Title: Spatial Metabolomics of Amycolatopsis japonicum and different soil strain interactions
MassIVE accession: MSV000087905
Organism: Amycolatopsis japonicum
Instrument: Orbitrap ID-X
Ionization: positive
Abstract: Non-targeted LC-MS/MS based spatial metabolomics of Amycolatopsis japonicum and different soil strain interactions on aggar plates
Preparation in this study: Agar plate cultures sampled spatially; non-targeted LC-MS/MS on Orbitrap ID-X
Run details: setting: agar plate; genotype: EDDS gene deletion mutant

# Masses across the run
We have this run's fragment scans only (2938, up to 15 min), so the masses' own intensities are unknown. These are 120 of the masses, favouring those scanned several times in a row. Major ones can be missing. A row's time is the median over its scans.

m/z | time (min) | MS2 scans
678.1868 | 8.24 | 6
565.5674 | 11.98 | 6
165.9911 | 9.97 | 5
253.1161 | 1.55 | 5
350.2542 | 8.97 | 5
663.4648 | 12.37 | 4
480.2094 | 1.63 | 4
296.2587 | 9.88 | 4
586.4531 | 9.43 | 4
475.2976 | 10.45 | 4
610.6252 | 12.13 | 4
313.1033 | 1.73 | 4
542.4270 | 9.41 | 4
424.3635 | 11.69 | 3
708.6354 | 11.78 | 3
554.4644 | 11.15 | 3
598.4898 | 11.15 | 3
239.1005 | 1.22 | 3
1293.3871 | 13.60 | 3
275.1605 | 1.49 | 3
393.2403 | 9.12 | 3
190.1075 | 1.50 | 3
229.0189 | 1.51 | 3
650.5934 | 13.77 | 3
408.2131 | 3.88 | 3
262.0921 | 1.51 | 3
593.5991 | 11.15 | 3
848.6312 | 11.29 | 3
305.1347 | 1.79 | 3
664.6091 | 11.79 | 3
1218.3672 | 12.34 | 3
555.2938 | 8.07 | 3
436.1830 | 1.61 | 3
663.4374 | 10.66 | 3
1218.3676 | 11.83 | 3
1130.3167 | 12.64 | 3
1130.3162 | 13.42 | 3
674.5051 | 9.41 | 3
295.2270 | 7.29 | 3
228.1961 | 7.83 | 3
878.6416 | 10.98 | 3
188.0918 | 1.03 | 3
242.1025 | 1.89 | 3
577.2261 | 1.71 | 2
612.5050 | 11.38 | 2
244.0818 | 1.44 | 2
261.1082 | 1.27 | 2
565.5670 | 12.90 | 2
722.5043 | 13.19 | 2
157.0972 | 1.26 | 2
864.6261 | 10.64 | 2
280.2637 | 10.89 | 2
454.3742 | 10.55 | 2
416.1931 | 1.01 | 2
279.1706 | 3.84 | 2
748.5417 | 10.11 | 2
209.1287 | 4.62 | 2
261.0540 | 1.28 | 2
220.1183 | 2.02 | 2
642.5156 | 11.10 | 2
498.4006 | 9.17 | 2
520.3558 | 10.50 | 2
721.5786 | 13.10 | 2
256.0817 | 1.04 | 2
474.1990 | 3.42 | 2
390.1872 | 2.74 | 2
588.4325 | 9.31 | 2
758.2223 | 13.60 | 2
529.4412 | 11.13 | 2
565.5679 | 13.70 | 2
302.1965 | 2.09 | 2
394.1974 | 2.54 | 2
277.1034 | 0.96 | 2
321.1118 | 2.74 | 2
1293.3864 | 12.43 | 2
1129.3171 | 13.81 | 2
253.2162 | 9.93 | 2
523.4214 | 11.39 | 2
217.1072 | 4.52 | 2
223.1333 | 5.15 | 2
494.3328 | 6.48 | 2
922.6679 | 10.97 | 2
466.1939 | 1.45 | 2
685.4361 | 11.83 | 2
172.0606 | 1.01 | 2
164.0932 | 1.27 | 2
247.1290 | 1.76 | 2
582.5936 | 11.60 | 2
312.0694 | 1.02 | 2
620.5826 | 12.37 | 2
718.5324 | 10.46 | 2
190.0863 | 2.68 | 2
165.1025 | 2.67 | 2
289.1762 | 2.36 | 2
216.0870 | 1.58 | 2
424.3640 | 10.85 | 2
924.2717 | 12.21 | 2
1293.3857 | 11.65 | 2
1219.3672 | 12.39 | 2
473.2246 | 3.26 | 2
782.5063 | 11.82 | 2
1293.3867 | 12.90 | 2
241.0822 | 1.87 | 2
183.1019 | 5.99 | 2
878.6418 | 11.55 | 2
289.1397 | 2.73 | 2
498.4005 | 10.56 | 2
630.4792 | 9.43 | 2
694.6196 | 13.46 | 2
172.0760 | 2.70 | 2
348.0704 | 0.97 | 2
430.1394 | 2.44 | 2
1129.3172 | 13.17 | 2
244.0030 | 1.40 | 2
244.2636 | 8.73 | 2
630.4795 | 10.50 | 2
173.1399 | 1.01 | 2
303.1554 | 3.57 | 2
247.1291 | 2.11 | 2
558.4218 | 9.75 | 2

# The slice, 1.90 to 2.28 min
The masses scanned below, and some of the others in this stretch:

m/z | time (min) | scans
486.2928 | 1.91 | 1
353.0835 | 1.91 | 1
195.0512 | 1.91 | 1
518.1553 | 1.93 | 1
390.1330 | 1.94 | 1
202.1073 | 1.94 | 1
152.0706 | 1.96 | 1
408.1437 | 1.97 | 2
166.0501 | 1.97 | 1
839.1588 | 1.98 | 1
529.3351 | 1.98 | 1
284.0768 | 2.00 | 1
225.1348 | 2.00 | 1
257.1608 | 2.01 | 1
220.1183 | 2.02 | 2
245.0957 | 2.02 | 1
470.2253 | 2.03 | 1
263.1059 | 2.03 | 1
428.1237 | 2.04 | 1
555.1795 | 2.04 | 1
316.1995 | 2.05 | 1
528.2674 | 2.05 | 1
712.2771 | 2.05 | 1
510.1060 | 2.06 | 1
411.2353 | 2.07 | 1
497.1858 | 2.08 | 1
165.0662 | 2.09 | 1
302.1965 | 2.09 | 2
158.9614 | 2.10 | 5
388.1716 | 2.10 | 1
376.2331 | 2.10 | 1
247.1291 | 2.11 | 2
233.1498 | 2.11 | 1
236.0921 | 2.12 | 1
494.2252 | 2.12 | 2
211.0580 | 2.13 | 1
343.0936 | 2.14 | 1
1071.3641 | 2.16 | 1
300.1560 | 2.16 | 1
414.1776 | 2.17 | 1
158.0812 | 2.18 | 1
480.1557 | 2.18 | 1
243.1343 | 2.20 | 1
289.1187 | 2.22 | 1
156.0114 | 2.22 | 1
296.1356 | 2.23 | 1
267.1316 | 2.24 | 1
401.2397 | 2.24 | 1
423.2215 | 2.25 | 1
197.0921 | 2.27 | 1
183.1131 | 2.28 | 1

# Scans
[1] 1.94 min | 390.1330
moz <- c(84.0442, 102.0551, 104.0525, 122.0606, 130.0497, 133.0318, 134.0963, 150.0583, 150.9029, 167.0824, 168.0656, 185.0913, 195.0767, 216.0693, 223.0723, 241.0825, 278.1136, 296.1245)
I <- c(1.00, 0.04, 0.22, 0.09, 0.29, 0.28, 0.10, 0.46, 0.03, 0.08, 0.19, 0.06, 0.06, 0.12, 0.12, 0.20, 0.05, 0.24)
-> The ion is C15H24N3O7S+. Likely class: Carboxylic acids and derivatives.
Annotated peaks:
  296.1245 C13H18N3O5+ (loss of C2H6O2S)
  278.1136 C13H16N3O4+
  241.0825 C10H13N2O5+ (loss of C5H11NO2S)
  216.0693 C9H14NO3S+ (loss of C6H10N2O4)
  195.0767 C9H11N2O3+ (loss of C6H13NO4S)
  185.0913 C8H13N2O3+
  168.0656 C8H10NO3+
  150.0583 C5H12NO2S+
  134.0963 C9H12N+
  133.0318 C5H9O2S+
  130.0497 C5H8NO3+
  122.0606 C7H8NO+
  104.0525 C4H10NS+
  102.0551 C4H8NO2+
  84.0442 C4H6NO+

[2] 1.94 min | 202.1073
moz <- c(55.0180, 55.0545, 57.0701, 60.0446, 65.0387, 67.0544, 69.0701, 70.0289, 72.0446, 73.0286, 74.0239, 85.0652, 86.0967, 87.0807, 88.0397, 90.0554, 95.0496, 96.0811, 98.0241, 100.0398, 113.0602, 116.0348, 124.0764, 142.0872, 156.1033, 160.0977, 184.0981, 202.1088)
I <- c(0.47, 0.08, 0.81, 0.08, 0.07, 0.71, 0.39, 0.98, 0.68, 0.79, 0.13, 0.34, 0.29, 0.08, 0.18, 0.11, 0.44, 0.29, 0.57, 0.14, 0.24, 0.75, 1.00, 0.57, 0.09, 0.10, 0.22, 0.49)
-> The ion is C9H16NO4+.
Chance of each structure for C9H17NO5 [M+H-H2O]+:
  pantothenic acid, CC(C)(CO)C(O)C(=O)NCCC(=O)O: 23%
  3-[(2,5-dihydroxy-4-methylpentanoyl)amino]propanoic acid, CC(CO)CC(O)C(=O)NCCC(=O)O: 4%
  none of these: 73%
Annotated peaks:
  202.1088 precursor
  124.0764 C7H10NO+ (loss of C2H6O3)
  116.0348 C4H6NO3+ (loss of C5H10O)
  113.0602 C6H9O2+ (loss of C3H7NO2)
  100.0398 C4H6NO2+ (loss of C5H10O2)
  98.0241 C4H4NO2+ (loss of C5H12O2)
  96.0811 C6H10N+ (loss of C3H6O4)
  95.0496 C6H7O+ (loss of C3H9NO3)
  90.0554 C3H8NO2+ (loss of C6H8O2)
  88.0397 C3H6NO2+ (loss of C6H10O2)
  87.0807 C5H11O+ (loss of C4H5NO3)
  86.0967 C5H12N+ (loss of C4H4O4)
  85.0652 C5H9O+ (loss of C4H7NO3)
  74.0239 C2H4NO2+ (loss of C7H12O2)
  73.0286 C3H5O2+ (loss of C6H11NO2)
  72.0446 C3H6NO+ (loss of C6H10O3)
  70.0289 C3H4NO+ (loss of C6H12O3)
  69.0701 C5H9+ (loss of C4H7NO4)
  67.0544 C5H7+ (loss of C4H9NO4)
  65.0387 C5H5+ (loss of C4H11NO4)
  60.0446 C2H6NO+ (loss of C7H10O3)
  57.0701 C4H9+ (loss of C5H7NO4)
  55.0545 C4H7+ (loss of C5H9NO4)
  55.0180 C3H3O+ (loss of C6H13NO3)

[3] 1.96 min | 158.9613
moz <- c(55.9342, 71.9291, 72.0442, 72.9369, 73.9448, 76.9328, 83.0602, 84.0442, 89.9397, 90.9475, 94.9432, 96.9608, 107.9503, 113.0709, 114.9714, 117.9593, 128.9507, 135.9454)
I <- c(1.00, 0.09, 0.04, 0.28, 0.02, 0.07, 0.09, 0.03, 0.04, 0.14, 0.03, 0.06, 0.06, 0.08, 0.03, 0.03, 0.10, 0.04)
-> Reads as salt cluster ion.

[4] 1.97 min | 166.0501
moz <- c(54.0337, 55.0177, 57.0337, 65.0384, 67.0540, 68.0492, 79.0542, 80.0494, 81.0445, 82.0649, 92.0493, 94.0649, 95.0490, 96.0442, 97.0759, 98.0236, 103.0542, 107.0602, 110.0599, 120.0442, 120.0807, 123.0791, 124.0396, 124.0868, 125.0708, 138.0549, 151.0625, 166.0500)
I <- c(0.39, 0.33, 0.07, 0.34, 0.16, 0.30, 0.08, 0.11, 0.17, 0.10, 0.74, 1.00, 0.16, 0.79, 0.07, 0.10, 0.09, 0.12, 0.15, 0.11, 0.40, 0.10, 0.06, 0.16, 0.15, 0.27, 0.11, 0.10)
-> The ion is C8H8NO3+.
Annotated peaks:
  166.0500 precursor
  138.0549 C7H8NO2+ (loss of CO)
  124.0396 C6H6NO2+ (loss of C2H2O)
  120.0442 C7H6NO+ (loss of CH2O2)
  110.0599 C6H8NO+ (loss of C2O2)
  98.0236 C4H4NO2+ (loss of C4H4O)
  96.0442 C5H6NO+ (loss of C3H2O2)
  95.0490 C6H7O+ (loss of C2HNO2)
  94.0649 C6H8N+ (loss of C2O3)
  92.0493 C6H6N+ (loss of C2H2O3)
  82.0649 C5H8N+ (loss of C3O3)
  80.0494 C5H6N+ (loss of C3H2O3)
  79.0542 C6H7+ (loss of C2HNO3)
  68.0492 C4H6N+ (loss of C4H2O3)
  67.0540 C5H7+ (loss of C3HNO3)
  65.0384 C5H5+ (loss of C3H3NO3)
  57.0337 C3H5O+ (loss of C5H3NO2)
  55.0177 C3H3O+ (loss of C5H5NO2)
  54.0337 C3H4N+ (loss of C5H4O3)

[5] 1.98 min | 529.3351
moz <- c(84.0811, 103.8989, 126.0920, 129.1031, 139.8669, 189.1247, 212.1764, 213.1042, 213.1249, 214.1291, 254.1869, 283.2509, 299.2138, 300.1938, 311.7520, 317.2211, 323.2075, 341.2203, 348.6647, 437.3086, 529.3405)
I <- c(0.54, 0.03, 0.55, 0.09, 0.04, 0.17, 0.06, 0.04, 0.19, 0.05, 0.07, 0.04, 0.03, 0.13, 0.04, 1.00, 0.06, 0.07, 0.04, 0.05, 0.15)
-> C24H45N6O7+; most likely C24H44N6O7 as [M+H]+. No structure assigned. Likely class: Carboxylic acids and derivatives.
Annotated peaks:
  437.3086 C18H41N6O6+ (loss of C6H4O)
  323.2075 C16H27N4O3+
  254.1869 C13H24N3O2+
  213.1249 C13H15N3+•
  212.1764 C11H22N3O+
  126.0920 C7H12NO+
  84.0811 C5H10N+

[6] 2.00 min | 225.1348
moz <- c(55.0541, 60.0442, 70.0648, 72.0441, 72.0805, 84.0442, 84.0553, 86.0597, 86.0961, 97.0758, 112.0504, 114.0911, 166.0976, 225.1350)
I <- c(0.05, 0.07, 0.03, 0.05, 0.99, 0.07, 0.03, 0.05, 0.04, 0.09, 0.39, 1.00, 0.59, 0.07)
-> The ion is C10H17N4O2+.
Annotated peaks:
  225.1350 precursor
  166.0976 C8H12N3O+ (loss of C2H5NO)
  114.0911 C6H12NO+ (loss of C4H5N3O)
  112.0504 C4H6N3O+ (loss of C6H11NO)
  97.0758 C5H9N2+ (loss of C5H8N2O2)
  86.0961 C5H12N+ (loss of C5H5N3O2)
  86.0597 C4H8NO+ (loss of C6H9N3O)
  84.0442 C4H6NO+ (loss of C6H11N3O)
  72.0805 C4H10N+ (loss of C6H7N3O2)
  72.0441 C3H6NO+ (loss of C7H11N3O)
  60.0442 C2H6NO+ (loss of C8H11N3O)
  55.0541 C4H7+ (loss of C6H10N4O2)

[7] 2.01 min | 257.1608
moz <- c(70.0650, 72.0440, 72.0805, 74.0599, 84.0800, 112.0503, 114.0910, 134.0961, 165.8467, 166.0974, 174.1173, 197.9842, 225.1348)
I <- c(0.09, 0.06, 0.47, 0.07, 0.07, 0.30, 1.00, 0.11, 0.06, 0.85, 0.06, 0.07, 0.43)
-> Best ion formula, uncertain: C11H21N4O3+. Another ion of the same compound would help confirm this.
Annotated peaks:
  225.1348 C10H17N4O2+ (loss of CH4O)
  166.0974 C8H12N3O+ (loss of C3H9NO2)
  134.0961 C9H12N+ (loss of C2H9N3O3)
  114.0910 C6H12NO+ (loss of C5H9N3O2)
  112.0503 C4H6N3O+ (loss of C7H15NO2)
  84.0800 C5H10N+ (loss of C6H11N3O3)
  74.0599 C3H8NO+ (loss of C8H13N3O2)
  72.0805 C4H10N+ (loss of C7H11N3O3)
  72.0440 C3H6NO+ (loss of C8H15N3O2)
  70.0650 C4H8N+ (loss of C7H13N3O3)

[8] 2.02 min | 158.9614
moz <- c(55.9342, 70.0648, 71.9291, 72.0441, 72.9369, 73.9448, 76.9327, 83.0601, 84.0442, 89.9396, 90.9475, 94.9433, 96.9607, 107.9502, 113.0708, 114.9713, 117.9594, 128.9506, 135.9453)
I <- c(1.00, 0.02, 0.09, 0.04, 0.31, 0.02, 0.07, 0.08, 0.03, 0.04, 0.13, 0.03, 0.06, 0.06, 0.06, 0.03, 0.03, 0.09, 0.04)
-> Reads as salt cluster ion.

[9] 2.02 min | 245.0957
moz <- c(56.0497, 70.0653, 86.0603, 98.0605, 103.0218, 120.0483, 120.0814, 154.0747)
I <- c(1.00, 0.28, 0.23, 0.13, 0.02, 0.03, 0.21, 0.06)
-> The ion is C10H17N2O3S+.
Chance of each structure for C10H16N2O3S [M+H]+:
  Cyclo(L-Pro-OMet), C[S+]([O-])CCC1NC(=O)C2CCCN2C1=O: 20%
  CSCCC1NC(=O)C2CC(O)CN2C1=O: 4%
  none of these: 76%
Annotated peaks:
  120.0814 C8H10N+ (loss of C2H7NO3S)
  98.0605 C5H8NO+ (loss of C5H9NO2S)
  86.0603 C4H8NO+ (loss of C6H9NO2S)
  70.0653 C4H8N+ (loss of C6H9NO3S)
  56.0497 C3H6N+ (loss of C7H11NO3S)

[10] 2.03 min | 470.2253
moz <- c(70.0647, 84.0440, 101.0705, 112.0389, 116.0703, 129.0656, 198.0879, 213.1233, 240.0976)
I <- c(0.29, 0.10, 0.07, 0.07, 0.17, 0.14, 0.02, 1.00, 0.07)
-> The ion is C20H32N5O8+. Likely class: Polypeptides.
Annotated peaks:
  240.0976 C10H14N3O4+
  213.1233 C10H17N2O3+
  129.0656 C5H9N2O2+
  116.0703 C5H10NO2+
  112.0389 C5H6NO2+
  101.0705 C4H9N2O+
  84.0440 C4H6NO+
  70.0647 C4H8N+

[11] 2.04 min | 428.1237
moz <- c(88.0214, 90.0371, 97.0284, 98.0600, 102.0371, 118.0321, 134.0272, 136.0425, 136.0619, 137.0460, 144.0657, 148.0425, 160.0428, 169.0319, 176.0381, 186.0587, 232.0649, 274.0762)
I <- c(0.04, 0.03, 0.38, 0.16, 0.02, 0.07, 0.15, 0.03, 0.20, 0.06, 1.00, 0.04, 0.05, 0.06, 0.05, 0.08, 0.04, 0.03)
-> C16H22N5O7S+; most likely C16H21N5O7S as [M+H]+. No structure assigned. Likely class: 5'-deoxyribonucleosides.
Chance of each structure for C16H21N5O7S [M+H]+:
  CC(=O)NC(CCSCC1OC(n2cnc3c(O)ncnc32)C(O)C1O)C(=O)O (in silico): 22%
  none of these: 78%
Annotated peaks:
  232.0649 C10H10N5S+ (loss of C6H12O7)
  186.0587 C8H12NO2S+
  176.0381 C6H10NO3S+
  169.0319 C8H9O2S+
  160.0428 C6H10NO2S+
  144.0657 C6H10NO3+
  137.0460 C5H5N4O+
  136.0619 C5H6N5+
  134.0272 C4H8NO2S+
  118.0321 C4H8NOS+
  98.0600 C5H8NO+
  97.0284 C5H5O2+

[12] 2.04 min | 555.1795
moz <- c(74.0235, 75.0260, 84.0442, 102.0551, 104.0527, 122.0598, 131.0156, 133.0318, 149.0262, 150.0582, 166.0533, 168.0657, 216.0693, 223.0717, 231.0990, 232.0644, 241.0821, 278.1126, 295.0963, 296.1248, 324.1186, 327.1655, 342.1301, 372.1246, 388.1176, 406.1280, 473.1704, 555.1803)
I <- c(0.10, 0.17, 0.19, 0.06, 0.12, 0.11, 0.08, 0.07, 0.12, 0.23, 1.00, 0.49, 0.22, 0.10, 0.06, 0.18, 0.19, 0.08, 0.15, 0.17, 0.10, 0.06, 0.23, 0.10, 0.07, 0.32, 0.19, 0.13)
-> C20H35N4O10S2+; most likely C20H34N4O10S2 as [M+H]+. No structure assigned. Likely class: Carboxylic acids and derivatives.
Annotated peaks:
  555.1803 precursor
  473.1704 C19H29N4O8S+
  406.1280 C15H24N3O8S+ (loss of C5H11NO2S)
  388.1176 C15H22N3O7S+ (loss of C5H13NO3S)
  372.1246 C12H26N3O6S2+ (loss of C8H9NO4)
  278.1126 C13H16N3O4+
  232.0644 C9H14NO4S+
  231.0990 C10H19N2S2+
  223.0717 C10H11N2O4+
  216.0693 C9H14NO3S+
  168.0657 C8H10NO3+
  166.0533 C5H12NO3S+
  150.0582 C5H12NO2S+
  149.0262 C5H9O3S+
  133.0318 C5H9O2S+
  131.0156 C5H7O2S+
  122.0598 C7H8NO+
  104.0527 C4H10NS+
  102.0551 C4H8NO2+
  84.0442 C4H6NO+
  75.0260 C3H7S+
  74.0235 C2H4NO2+

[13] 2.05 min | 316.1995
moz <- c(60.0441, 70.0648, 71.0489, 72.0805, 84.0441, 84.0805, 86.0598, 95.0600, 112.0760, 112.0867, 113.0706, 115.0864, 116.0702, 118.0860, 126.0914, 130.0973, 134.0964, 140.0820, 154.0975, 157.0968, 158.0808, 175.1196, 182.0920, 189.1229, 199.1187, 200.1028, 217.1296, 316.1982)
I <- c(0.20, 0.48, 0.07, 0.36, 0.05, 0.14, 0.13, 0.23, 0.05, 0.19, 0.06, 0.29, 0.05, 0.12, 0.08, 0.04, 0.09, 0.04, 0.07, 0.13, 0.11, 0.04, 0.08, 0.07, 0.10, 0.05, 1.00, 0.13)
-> C13H26N5O4+; most likely C13H25N5O4 as [M+H]+. No structure assigned. Likely class: Carboxylic acids and derivatives.
Chance of each structure for C13H25N5O4 [M+H]+:
  CC(=O)NC(CCCN=C(N)N)C(=O)NC(C(=O)O)C(C)C: 20%
  none of these: 80%
Annotated peaks:
  316.1982 precursor
  217.1296 C8H17N4O3+ (loss of C5H9NO)
  200.1028 C8H14N3O3+ (loss of C5H12N2O)
  199.1187 C8H15N4O2+ (loss of C5H11NO2)
  189.1229 C8H17N2O3+ (loss of C5H9N3O)
  182.0920 C8H12N3O2+ (loss of C5H14N2O2)
  158.0808 C7H12NO3+ (loss of C6H14N4O)
  157.0968 C7H13N2O2+ (loss of C6H13N3O2)
  154.0975 C7H12N3O+ (loss of C6H14N2O3)
  140.0820 C6H10N3O+ (loss of C7H16N2O3)
  134.0964 C9H12N+ (loss of C4H14N4O4)
  130.0973 C5H12N3O+ (loss of C8H14N2O3)
  126.0914 C7H12NO+ (loss of C6H14N4O3)
  118.0860 C5H12NO2+ (loss of C8H14N4O2)
  116.0702 C5H10NO2+
  115.0864 C5H11N2O+
  113.0706 C5H9N2O+
  112.0867 C5H10N3+
  112.0760 C6H10NO+
  95.0600 C5H7N2+
  86.0598 C4H8NO+
  84.0805 C5H10N+
  84.0441 C4H6NO+
  72.0805 C4H10N+
  71.0489 C4H7O+
  70.0648 C4H8N+
  60.0441 C2H6NO+

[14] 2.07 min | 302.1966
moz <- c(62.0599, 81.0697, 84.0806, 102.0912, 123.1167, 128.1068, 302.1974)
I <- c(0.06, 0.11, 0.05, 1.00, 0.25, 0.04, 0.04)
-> [M+H]+ of C15H27NO5; best candidate, uncertain: CC1(C)CC(OC(=O)CCC(=O)O)CC(C)(C)N1CCO.
Chance of each structure for C15H27NO5 [M+H]+:
  CC1(C)CC(OC(=O)CCC(=O)O)CC(C)(C)N1CCO: 65%
  CC1(C)CC(O)CC(C)(C)N1CCOC(=O)CCC(=O)O: 5%
  CCON1C(C)(C)CC(OC(=O)CCC(=O)O)CC1(C)C: 4%
  CC(O)N1C(C)(C)CC(OC(=O)CCC(=O)O)CC1(C)C: 3%
  none of these: 23%
Annotated peaks:
  302.1974 precursor
  128.1068 C7H14NO+ (loss of C8H14O4)
  123.1167 C9H15+ (loss of C6H13NO5)
  102.0912 C5H12NO+
  84.0806 C5H10N+
  81.0697 C6H9+
  62.0599 C2H8NO+

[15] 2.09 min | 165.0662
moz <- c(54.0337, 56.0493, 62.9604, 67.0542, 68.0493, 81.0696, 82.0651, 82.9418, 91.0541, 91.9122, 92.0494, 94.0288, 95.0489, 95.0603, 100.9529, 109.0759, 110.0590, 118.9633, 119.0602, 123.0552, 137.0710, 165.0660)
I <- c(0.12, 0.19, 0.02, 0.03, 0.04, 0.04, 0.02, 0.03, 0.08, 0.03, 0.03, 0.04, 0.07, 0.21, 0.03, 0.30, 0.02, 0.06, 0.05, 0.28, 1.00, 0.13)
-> The ion is C8H9N2O2+.
Annotated peaks:
  165.0660 precursor
  137.0710 C7H9N2O+ (loss of CO)
  123.0552 C6H7N2O+ (loss of C2H2O)
  119.0602 C7H7N2+ (loss of CH2O2)
  109.0759 C6H9N2+ (loss of C2O2)
  95.0603 C5H7N2+ (loss of C3H2O2)
  95.0489 C6H7O+ (loss of C2H2N2O)
  91.0541 C7H7+ (loss of CH2N2O2)
  56.0493 C3H6N+ (loss of C5H3NO2)
  54.0337 C3H4N+ (loss of C5H5NO2)

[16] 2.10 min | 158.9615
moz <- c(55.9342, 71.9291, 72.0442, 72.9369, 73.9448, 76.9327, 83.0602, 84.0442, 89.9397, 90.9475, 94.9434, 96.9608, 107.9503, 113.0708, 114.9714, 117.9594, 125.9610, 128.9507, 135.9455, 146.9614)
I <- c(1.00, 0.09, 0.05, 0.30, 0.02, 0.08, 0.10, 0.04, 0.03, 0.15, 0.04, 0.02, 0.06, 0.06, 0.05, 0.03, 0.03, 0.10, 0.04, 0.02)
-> Reads as salt cluster ion.

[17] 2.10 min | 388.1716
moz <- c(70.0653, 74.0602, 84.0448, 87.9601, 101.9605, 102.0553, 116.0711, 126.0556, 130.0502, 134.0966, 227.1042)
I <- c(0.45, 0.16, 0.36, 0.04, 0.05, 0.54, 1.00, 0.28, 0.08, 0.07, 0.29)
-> C16H26N3O8+; most likely C16H25N3O8 as [M+H]+. No structure assigned.
Annotated peaks:
  227.1042 C13H13N3O+•
  134.0966 C9H12N+
  130.0502 C5H8NO3+
  126.0556 C6H8NO2+
  116.0711 C5H10NO2+
  102.0553 C4H8NO2+
  84.0448 C4H6NO+
  74.0602 C3H8NO+
  70.0653 C4H8N+

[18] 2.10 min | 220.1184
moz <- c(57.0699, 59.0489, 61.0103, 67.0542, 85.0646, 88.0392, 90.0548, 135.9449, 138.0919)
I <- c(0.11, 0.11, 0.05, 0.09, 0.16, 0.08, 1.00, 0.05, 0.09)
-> C9H18NO5+; most likely C9H17NO5 as [M+H]+. No structure assigned. Likely class: Carboxylic acids and derivatives. This scan alone may not settle the call.
Chance of each structure for C9H17NO5 [M+H]+:
  2-[(2,4-dihydroxy-3,3-dimethylbutanoyl)amino]propanoic acid, CC(NC(=O)C(O)C(C)(C)CO)C(=O)O: 26%
  pantothenic acid, CC(C)(CO)C(O)C(=O)NCCC(=O)O: 23%
  none of these: 51%
Annotated peaks:
  138.0919 C8H12NO+
  90.0548 C3H8NO2+ (loss of C6H10O3)
  88.0392 C3H6NO2+ (loss of C6H12O3)
  85.0646 C5H9O+ (loss of C4H9NO4)
  67.0542 C5H7+ (loss of C4H11NO5)
  59.0489 C3H7O+ (loss of C6H11NO4)
  57.0699 C4H9+ (loss of C5H9NO5)

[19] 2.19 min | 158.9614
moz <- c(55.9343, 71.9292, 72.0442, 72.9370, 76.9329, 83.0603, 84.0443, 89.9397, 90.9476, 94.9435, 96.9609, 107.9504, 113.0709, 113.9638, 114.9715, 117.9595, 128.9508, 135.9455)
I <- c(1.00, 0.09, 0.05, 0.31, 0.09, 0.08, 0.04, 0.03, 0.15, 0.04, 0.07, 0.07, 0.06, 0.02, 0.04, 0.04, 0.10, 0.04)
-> Reads as salt cluster ion.

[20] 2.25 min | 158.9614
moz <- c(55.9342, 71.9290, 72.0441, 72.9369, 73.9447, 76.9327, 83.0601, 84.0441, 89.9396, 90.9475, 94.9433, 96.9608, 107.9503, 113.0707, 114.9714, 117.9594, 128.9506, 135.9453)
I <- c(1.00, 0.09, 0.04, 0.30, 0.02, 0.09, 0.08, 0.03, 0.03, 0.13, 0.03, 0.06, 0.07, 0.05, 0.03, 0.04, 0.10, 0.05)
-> Reads as salt cluster ion.

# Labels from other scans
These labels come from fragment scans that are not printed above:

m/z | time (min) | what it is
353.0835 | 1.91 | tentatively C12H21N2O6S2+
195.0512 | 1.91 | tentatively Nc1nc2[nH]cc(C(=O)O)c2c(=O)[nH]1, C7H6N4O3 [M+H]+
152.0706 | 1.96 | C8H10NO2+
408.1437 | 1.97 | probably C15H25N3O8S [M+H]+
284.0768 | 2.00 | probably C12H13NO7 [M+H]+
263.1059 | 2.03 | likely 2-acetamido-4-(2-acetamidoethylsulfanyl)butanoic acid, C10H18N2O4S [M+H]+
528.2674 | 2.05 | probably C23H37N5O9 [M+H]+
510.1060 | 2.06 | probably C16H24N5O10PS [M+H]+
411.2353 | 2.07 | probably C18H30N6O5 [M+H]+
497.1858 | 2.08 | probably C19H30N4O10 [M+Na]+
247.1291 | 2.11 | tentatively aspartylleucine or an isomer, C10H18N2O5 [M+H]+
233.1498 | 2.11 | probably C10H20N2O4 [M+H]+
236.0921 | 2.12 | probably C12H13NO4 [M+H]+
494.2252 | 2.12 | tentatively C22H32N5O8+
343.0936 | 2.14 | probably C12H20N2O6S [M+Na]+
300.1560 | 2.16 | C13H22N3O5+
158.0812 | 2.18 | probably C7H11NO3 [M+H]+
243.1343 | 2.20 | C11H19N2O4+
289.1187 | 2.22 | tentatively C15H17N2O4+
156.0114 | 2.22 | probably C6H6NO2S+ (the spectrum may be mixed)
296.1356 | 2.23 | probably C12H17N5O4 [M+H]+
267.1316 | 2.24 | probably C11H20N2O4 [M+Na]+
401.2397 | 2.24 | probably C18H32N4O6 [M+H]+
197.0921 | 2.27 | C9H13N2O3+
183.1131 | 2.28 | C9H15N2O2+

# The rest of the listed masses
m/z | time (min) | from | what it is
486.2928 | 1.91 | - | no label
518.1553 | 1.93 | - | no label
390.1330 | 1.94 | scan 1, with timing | probably [M+H-H2O]+ of the molecule that gives 408.1437 (C15H25N3O8S)
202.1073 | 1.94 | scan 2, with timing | probably [M+H-H2O]+ of the molecule that gives 220.1183 (C9H17NO5)
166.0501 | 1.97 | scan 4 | C8H8NO3+
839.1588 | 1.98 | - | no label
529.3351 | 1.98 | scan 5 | probably C24H44N6O7 [M+H]+
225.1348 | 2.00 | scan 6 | C10H17N4O2+
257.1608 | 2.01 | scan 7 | tentatively C11H21N4O3+
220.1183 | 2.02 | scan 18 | probably C9H17NO5 [M+H]+
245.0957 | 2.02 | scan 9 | C10H17N2O3S+
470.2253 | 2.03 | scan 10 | C20H32N5O8+
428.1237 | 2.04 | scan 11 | probably C16H21N5O7S [M+H]+
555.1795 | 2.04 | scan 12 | probably C20H34N4O10S2 [M+H]+
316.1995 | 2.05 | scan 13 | probably C13H25N5O4 [M+H]+
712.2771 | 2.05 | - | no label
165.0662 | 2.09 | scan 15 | C8H9N2O2+
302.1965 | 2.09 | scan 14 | tentatively CC1(C)CC(OC(=O)CCC(=O)O)CC(C)(C)N1CCO, C15H27NO5 [M+H]+, usually a lab contaminant
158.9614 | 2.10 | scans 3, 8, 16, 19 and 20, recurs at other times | probably a salt cluster ion (perhaps background, or a peak's tail)
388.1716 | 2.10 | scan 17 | probably C16H25N3O8 [M+H]+
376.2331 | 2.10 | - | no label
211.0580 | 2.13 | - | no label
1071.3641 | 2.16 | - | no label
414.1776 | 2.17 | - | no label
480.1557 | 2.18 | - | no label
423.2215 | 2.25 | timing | probably [M+Na]+ of the molecule that gives 401.2397 (C18H32N4O6)

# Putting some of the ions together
- At 1.97 min, 2 masses probably come from one molecule, C15H25N3O8S: 408.1437 [M+H]+ and 390.1330 [M+H-H2O]+.
- At 2.02 min, 2 masses probably come from one molecule, C9H17NO5: 220.1183 [M+H]+ and 202.1073 [M+H-H2O]+.
- At 2.24 min, 2 masses probably come from one molecule, C18H32N4O6: 401.2397 [M+H]+ and 423.2215 [M+Na]+.